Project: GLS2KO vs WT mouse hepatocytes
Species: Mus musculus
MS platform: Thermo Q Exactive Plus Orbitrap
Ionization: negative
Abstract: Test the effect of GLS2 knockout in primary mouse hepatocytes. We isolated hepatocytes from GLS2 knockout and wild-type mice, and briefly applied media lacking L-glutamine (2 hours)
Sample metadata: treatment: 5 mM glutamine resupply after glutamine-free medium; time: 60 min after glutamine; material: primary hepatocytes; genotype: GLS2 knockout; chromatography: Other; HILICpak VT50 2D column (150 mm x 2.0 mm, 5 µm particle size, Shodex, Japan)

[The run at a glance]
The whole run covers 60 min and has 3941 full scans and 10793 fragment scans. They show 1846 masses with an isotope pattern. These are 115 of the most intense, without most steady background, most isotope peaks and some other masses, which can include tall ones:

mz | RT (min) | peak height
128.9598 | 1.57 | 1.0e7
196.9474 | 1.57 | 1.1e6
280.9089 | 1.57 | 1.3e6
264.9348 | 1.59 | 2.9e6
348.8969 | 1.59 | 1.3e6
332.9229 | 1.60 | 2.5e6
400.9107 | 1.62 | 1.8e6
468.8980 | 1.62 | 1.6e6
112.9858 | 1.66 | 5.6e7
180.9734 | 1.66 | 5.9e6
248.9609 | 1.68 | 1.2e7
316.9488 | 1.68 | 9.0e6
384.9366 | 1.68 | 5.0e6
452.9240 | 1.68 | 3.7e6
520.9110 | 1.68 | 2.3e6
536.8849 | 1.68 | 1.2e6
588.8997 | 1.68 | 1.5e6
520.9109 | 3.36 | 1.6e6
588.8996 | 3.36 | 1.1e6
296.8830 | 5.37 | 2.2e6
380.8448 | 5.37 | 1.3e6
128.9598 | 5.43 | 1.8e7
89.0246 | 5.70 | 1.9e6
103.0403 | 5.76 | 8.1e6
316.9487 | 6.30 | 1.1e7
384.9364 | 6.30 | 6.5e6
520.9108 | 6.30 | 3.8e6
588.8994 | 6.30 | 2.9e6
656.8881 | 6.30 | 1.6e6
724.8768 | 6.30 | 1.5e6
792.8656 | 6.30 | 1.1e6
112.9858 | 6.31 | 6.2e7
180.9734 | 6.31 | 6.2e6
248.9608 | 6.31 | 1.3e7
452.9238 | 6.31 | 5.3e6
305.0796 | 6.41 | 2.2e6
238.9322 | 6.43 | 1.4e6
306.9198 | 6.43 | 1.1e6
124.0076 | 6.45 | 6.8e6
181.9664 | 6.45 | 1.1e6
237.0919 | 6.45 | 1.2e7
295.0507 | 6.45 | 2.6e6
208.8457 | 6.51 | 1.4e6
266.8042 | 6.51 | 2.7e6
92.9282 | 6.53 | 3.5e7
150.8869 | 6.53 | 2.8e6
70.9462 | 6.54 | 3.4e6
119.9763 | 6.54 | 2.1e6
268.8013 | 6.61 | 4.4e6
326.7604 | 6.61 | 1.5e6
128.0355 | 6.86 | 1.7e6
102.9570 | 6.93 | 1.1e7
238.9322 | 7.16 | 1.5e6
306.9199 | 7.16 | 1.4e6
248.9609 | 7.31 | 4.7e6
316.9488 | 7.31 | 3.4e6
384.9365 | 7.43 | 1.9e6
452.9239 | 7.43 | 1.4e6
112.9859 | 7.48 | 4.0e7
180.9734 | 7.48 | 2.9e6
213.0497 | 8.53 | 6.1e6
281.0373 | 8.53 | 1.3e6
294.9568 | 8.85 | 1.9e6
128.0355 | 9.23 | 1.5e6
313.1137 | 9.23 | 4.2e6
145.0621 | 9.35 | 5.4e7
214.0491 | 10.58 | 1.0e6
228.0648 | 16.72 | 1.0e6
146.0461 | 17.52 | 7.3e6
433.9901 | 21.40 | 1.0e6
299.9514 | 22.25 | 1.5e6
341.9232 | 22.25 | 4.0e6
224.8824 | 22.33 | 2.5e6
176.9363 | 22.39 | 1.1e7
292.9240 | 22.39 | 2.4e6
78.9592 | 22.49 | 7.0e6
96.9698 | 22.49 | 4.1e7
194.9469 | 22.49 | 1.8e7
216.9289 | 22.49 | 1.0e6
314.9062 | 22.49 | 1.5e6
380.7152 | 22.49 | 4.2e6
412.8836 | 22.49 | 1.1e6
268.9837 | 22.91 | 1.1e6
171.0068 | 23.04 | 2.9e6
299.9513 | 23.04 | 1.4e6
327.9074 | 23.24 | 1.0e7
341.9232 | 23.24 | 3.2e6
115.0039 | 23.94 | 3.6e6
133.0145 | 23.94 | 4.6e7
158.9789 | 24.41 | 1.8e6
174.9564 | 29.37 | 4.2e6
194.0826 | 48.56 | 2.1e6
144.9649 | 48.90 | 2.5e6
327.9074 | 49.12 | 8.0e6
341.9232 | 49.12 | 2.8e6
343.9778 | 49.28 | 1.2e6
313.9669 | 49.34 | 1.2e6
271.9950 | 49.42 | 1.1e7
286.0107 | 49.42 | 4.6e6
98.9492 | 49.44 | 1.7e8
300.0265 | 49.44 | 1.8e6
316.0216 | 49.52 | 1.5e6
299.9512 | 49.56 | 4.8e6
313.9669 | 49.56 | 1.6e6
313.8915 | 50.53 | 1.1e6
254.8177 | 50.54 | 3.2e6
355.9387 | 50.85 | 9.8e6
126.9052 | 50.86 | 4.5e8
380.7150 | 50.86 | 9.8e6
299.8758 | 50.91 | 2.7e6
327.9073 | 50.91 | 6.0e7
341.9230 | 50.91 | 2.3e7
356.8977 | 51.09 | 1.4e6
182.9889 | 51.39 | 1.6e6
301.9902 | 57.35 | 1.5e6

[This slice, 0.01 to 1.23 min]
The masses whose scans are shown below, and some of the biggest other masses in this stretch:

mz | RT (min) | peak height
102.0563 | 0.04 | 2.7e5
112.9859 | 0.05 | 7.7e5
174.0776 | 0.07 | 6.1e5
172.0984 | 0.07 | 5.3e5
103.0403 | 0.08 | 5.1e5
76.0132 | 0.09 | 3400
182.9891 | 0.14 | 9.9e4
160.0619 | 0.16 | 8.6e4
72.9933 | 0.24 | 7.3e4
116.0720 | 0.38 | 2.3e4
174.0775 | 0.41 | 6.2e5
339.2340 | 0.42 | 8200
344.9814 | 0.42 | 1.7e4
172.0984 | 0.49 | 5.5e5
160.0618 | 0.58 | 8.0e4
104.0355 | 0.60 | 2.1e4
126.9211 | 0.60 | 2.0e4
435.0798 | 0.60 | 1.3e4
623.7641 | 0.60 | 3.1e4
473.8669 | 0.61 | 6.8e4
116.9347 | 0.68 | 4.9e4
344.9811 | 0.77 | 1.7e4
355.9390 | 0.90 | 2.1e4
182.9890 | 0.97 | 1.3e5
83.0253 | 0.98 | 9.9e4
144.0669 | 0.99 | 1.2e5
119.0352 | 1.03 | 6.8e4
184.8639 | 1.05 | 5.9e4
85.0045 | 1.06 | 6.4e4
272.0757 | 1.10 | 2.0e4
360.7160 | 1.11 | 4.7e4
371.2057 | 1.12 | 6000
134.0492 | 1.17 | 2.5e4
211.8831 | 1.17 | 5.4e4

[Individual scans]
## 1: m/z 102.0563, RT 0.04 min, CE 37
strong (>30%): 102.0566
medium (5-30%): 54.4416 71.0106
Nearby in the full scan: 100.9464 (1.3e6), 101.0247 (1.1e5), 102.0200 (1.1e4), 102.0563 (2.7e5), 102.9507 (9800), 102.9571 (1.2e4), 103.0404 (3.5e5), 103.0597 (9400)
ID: The ion is C4H8NO2-. This scan alone may not settle the call.

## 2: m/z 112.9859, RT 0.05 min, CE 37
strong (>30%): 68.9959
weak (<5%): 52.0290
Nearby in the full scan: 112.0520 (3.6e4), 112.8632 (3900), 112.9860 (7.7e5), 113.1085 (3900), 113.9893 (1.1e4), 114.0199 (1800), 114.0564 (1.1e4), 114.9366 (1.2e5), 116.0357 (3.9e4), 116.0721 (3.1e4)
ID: [M-H]- of C2HF3O2; best candidate, uncertain: Trifluoroacetic acid, O=C(O)C(F)(F)F. (p = 0.55). Class: Carboxylic acids and derivatives. This scan alone may not settle the call.
Possible structures for C2HF3O2 [M-H]- (probability):
- 55% Trifluoroacetic acid, O=C(O)C(F)(F)F
- 10% 2,2-difluoro-2-hydroxyacetyl fluoride, O=C(F)C(O)(F)F
- 4% 3,3,4-trifluorodioxetane, FC1OOC1(F)F
- 31% not listed
Assigned peaks:
- m/z 68.9959 CF3- (loss of CO2)

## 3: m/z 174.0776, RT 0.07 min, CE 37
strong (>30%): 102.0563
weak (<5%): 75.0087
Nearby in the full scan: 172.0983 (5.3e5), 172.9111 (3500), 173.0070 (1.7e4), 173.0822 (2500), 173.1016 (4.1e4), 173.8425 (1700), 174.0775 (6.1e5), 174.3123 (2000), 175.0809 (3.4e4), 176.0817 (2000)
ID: Ion C7H12NO4-, likely [M-H]- of C7H13NO4; structure open. (p = 0.98). Class: Carboxylic acids and derivatives.
Assigned peaks:
- m/z 75.0087 C2H3O3- (loss of C5H9NO)
- m/z 102.0563 C4H8NO2- (loss of C3H4O2)

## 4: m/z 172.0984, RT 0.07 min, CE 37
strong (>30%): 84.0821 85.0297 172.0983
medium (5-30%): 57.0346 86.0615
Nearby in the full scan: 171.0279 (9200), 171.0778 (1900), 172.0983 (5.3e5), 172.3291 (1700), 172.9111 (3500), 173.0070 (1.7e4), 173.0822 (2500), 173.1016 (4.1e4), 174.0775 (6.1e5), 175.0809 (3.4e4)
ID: The ion is C8H14NO3-. (p = 1.00).
Assigned peaks:
- m/z 57.0346 C3H5O-
- m/z 84.0821 C5H10N- (loss of C3H4O3)
- m/z 85.0297 C4H5O2- (loss of C4H9NO)
- m/z 86.0615 C4H8NO- (loss of C4H6O2)
- m/z 172.0983 precursor

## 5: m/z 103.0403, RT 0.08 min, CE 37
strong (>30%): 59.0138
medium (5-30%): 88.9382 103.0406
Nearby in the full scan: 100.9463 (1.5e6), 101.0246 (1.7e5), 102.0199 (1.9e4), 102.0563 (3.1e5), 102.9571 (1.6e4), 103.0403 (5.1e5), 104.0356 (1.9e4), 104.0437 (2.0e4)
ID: The ion is C4H7O3-. This scan alone may not settle the call. (p = 0.98).
Assigned peaks:
- m/z 59.0138 C2H3O2- (loss of C2H4O)
- m/z 103.0406 precursor

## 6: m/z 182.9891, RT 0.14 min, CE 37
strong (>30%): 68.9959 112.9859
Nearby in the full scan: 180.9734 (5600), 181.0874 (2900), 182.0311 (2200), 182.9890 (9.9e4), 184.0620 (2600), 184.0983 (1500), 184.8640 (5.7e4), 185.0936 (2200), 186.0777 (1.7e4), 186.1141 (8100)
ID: The ion is C3HF6O2-. (p = 1.00). Class: Organooxygen compounds.
Assigned peaks:
- m/z 68.9959 CF3-
- m/z 112.9859 C2F3O2- (loss of CHF3)

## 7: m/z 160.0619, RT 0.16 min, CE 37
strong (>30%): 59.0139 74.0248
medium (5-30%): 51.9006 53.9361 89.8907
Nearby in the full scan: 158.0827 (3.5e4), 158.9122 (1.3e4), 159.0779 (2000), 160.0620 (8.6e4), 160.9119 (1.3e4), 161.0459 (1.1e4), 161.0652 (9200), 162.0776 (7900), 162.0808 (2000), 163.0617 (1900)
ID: Ion C6H10NO4-, likely [M-H]- of C6H11NO4; structure open. (p = 0.92).
Possible structures for C6H11NO4 [M-H]- (probability):
- 46% O-Acetyl-L-homoserine, CC(=O)OCCC(N)C(=O)O
- 54% not listed
Assigned peaks:
- m/z 59.0139 C2H3O2-
- m/z 74.0248 C2H4NO2- (loss of C4H6O2)

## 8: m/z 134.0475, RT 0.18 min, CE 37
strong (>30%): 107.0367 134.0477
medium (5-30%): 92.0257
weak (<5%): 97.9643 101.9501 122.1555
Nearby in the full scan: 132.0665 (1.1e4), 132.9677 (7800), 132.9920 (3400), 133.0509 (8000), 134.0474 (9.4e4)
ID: The ion is C5H4N5-. (p = 1.00).
Assigned peaks:
- m/z 92.0257 C4H2N3- (loss of CH2N2)
- m/z 107.0367 C4H3N4- (loss of HCN)
- m/z 134.0477 precursor

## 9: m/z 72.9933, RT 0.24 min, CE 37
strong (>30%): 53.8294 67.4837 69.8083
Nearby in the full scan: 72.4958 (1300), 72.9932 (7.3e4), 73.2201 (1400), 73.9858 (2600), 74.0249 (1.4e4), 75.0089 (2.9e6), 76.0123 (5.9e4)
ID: Best ion formula, uncertain: C2HO3-. Possibly formed in the source.

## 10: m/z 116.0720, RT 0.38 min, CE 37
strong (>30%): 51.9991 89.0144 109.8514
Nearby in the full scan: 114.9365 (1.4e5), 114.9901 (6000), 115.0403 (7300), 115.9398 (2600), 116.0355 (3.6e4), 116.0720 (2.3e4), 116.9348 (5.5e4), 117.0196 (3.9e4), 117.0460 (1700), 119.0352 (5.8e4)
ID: The ion is C5H10NO2-. Some main peaks are unassigned, so the spectrum may be mixed. The spectrum may be mixed.

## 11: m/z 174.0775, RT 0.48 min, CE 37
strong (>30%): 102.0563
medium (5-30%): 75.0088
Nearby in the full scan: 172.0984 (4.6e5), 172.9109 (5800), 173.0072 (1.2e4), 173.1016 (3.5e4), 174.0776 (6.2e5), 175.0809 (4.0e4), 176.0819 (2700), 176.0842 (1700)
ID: Ion C7H12NO4-, likely [M-H]- of C7H13NO4; structure open. (p = 0.98). Class: Carboxylic acids and derivatives.
Assigned peaks:
- m/z 75.0088 C2H3O3- (loss of C5H9NO)
- m/z 102.0563 C4H8NO2- (loss of C3H4O2)

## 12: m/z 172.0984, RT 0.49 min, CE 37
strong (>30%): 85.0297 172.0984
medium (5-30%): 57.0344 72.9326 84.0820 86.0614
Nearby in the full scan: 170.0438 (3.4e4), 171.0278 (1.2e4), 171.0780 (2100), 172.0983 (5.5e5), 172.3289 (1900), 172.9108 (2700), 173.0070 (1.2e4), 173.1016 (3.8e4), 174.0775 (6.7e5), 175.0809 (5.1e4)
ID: Ion C8H14NO3-, likely [M-H]- of C8H15NO3; structure open. (p = 0.99).
Possible structures for C8H15NO3 [M-H]- (probability):
- 33% CC(C)(C(=O)O)N1CCOCC1
- 67% not listed
Assigned peaks:
- m/z 57.0344 C3H5O-
- m/z 84.0820 C5H10N- (loss of C3H4O3)
- m/z 85.0297 C4H5O2- (loss of C4H9NO)
- m/z 86.0614 C4H8NO- (loss of C4H6O2)
- m/z 172.0984 precursor

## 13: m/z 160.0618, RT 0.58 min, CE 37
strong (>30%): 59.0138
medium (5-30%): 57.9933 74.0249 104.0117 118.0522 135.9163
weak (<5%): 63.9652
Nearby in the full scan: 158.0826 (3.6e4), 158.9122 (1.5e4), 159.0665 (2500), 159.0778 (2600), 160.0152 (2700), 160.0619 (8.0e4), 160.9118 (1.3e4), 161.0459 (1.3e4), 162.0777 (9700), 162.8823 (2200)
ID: The ion is C6H10NO4-. (p = 1.00).
Assigned peaks:
- m/z 57.9933 CNO2-
- m/z 59.0138 C2H3O2-
- m/z 74.0249 C2H4NO2- (loss of C4H6O2)
- m/z 118.0522 C4H8NO3- (loss of C2H2O)

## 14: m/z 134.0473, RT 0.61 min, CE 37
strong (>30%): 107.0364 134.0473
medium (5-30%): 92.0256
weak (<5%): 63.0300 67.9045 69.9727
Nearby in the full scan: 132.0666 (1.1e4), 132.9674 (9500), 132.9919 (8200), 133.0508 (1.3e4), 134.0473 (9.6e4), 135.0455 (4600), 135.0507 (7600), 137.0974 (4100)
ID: The ion is C5H4N5-. (p = 1.00).
Assigned peaks:
- m/z 92.0256 C4H2N3- (loss of CH2N2)
- m/z 107.0364 C4H3N4- (loss of HCN)
- m/z 134.0473 precursor

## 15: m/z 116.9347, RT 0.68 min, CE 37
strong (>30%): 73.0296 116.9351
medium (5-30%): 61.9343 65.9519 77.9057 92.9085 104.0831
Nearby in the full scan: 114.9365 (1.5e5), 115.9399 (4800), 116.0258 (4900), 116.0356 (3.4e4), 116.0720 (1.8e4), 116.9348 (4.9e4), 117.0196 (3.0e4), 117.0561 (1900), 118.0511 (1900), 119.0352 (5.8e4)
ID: Formula: undetermined. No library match.

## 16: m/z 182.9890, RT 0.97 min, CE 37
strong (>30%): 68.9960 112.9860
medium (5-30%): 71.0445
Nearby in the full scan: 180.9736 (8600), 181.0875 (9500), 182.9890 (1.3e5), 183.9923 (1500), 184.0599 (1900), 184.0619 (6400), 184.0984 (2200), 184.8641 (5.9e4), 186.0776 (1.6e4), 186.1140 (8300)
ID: The ion is C3HF6O2-. (p = 0.96).
Assigned peaks:
- m/z 68.9960 CF3-
- m/z 112.9860 C2F3O2- (loss of CHF3)

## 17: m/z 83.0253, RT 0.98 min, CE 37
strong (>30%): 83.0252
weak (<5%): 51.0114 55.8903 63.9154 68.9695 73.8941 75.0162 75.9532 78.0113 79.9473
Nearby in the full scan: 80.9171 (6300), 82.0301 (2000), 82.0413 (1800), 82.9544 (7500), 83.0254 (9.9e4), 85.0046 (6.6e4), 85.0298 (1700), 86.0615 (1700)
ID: Best ion formula, uncertain: C3H3N2O-.

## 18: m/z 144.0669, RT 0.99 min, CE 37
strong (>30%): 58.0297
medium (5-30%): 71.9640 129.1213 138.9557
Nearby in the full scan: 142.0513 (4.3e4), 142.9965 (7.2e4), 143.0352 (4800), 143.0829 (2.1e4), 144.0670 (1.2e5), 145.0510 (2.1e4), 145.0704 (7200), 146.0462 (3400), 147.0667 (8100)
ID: Ion C6H10NO3-, likely [M-H]- of C6H11NO3; structure open. (p = 0.94).
Possible structures for C6H11NO3 [M-H]- (probability):
- 37% 4-acetamidobutanoate, CC(=O)NCCCC(=O)O
- 63% not listed
Assigned peaks:
- m/z 58.0297 C2H4NO- (loss of C4H6O2)

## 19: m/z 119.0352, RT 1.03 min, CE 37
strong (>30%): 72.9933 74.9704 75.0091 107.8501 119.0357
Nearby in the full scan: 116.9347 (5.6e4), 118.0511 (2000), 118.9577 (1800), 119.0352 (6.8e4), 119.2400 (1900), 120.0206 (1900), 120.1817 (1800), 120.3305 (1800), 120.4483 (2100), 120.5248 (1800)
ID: The ion is C4H7O4-. (p = 1.00).
Assigned peaks:
- m/z 72.9933 C2HO3- (loss of C2H6O)
- m/z 75.0091 C2H3O3- (loss of C2H4O)
- m/z 119.0357 precursor

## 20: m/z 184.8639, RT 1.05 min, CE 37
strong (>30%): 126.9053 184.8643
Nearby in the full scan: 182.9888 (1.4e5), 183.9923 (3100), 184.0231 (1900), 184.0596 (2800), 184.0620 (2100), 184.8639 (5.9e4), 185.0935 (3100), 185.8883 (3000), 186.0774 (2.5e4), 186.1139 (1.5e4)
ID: Reads as inorganic or metal-containing ion. (p = 0.65)

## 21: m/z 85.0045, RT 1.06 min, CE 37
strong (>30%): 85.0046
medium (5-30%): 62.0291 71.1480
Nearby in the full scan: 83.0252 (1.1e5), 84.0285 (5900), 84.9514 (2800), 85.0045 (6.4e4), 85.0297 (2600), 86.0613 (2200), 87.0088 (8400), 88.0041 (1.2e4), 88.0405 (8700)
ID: The ion is C2HN2O2-. This scan alone may not settle the call.

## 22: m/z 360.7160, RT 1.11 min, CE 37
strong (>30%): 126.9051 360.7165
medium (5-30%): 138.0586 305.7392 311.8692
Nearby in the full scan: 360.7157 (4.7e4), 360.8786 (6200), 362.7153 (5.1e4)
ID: Reads as inorganic or metal-containing ion. (p = 0.65)

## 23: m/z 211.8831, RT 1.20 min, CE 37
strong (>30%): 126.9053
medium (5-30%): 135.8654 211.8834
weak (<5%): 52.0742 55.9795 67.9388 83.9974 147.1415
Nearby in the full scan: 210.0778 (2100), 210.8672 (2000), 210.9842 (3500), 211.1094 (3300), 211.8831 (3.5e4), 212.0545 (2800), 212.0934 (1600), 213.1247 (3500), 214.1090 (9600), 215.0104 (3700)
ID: Reads as inorganic or metal-containing ion. (p = 0.65)

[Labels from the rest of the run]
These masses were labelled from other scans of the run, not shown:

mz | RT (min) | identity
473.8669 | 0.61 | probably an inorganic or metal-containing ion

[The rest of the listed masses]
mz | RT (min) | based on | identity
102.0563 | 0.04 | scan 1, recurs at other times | probably C4H8NO2- (perhaps background, or a peak's tail)
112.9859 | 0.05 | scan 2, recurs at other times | tentatively Trifluoroacetic acid, C2HF3O2 [M-H]-, usually a lab contaminant (perhaps background, or a peak's tail)
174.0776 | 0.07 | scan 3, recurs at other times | probably C7H13NO4 [M-H]- (perhaps background, or a peak's tail)
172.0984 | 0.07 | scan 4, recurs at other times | C8H14NO3- (perhaps background, or a peak's tail)
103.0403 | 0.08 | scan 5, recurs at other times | probably C4H7O3- (perhaps background, or a peak's tail)
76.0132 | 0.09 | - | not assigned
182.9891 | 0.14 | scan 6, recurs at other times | C3HF6O2- (perhaps background, or a peak's tail)
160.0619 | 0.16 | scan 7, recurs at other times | probably C6H11NO4 [M-H]- (perhaps background, or a peak's tail)
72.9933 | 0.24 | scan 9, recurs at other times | tentatively C2HO3- (perhaps background, or a peak's tail)
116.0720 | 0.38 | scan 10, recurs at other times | probably C5H10NO2- (the spectrum may be mixed) (perhaps background, or a peak's tail)
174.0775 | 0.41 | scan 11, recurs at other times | probably C7H13NO4 [M-H]- (perhaps background, or a peak's tail)
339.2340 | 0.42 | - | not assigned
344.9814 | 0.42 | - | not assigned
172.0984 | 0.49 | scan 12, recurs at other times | probably C8H15NO3 [M-H]- (perhaps background, or a peak's tail)
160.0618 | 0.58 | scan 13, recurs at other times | C6H10NO4- (perhaps background, or a peak's tail)
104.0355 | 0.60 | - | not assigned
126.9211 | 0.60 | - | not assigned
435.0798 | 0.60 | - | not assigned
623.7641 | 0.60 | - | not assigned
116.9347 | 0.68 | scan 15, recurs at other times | not assigned (perhaps background, or a peak's tail)
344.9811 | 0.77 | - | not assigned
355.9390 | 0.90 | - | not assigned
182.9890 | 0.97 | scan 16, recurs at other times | C3HF6O2- (perhaps background, or a peak's tail)
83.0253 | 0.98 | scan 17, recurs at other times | tentatively C3H3N2O- (perhaps background, or a peak's tail)
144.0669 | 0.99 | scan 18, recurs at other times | probably C6H11NO3 [M-H]- (perhaps background, or a peak's tail)
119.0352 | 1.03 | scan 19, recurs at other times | C4H7O4- (perhaps background, or a peak's tail)
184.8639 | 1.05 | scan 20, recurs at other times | probably an inorganic or metal-containing ion (perhaps background, or a peak's tail)
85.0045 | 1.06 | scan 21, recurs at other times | probably C2HN2O2- (perhaps background, or a peak's tail)
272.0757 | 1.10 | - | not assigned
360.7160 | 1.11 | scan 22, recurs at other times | probably an inorganic or metal-containing ion (perhaps background, or a peak's tail)
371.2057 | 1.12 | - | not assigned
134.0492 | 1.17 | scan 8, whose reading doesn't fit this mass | not assigned
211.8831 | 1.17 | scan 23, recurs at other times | probably an inorganic or metal-containing ion (perhaps background, or a peak's tail)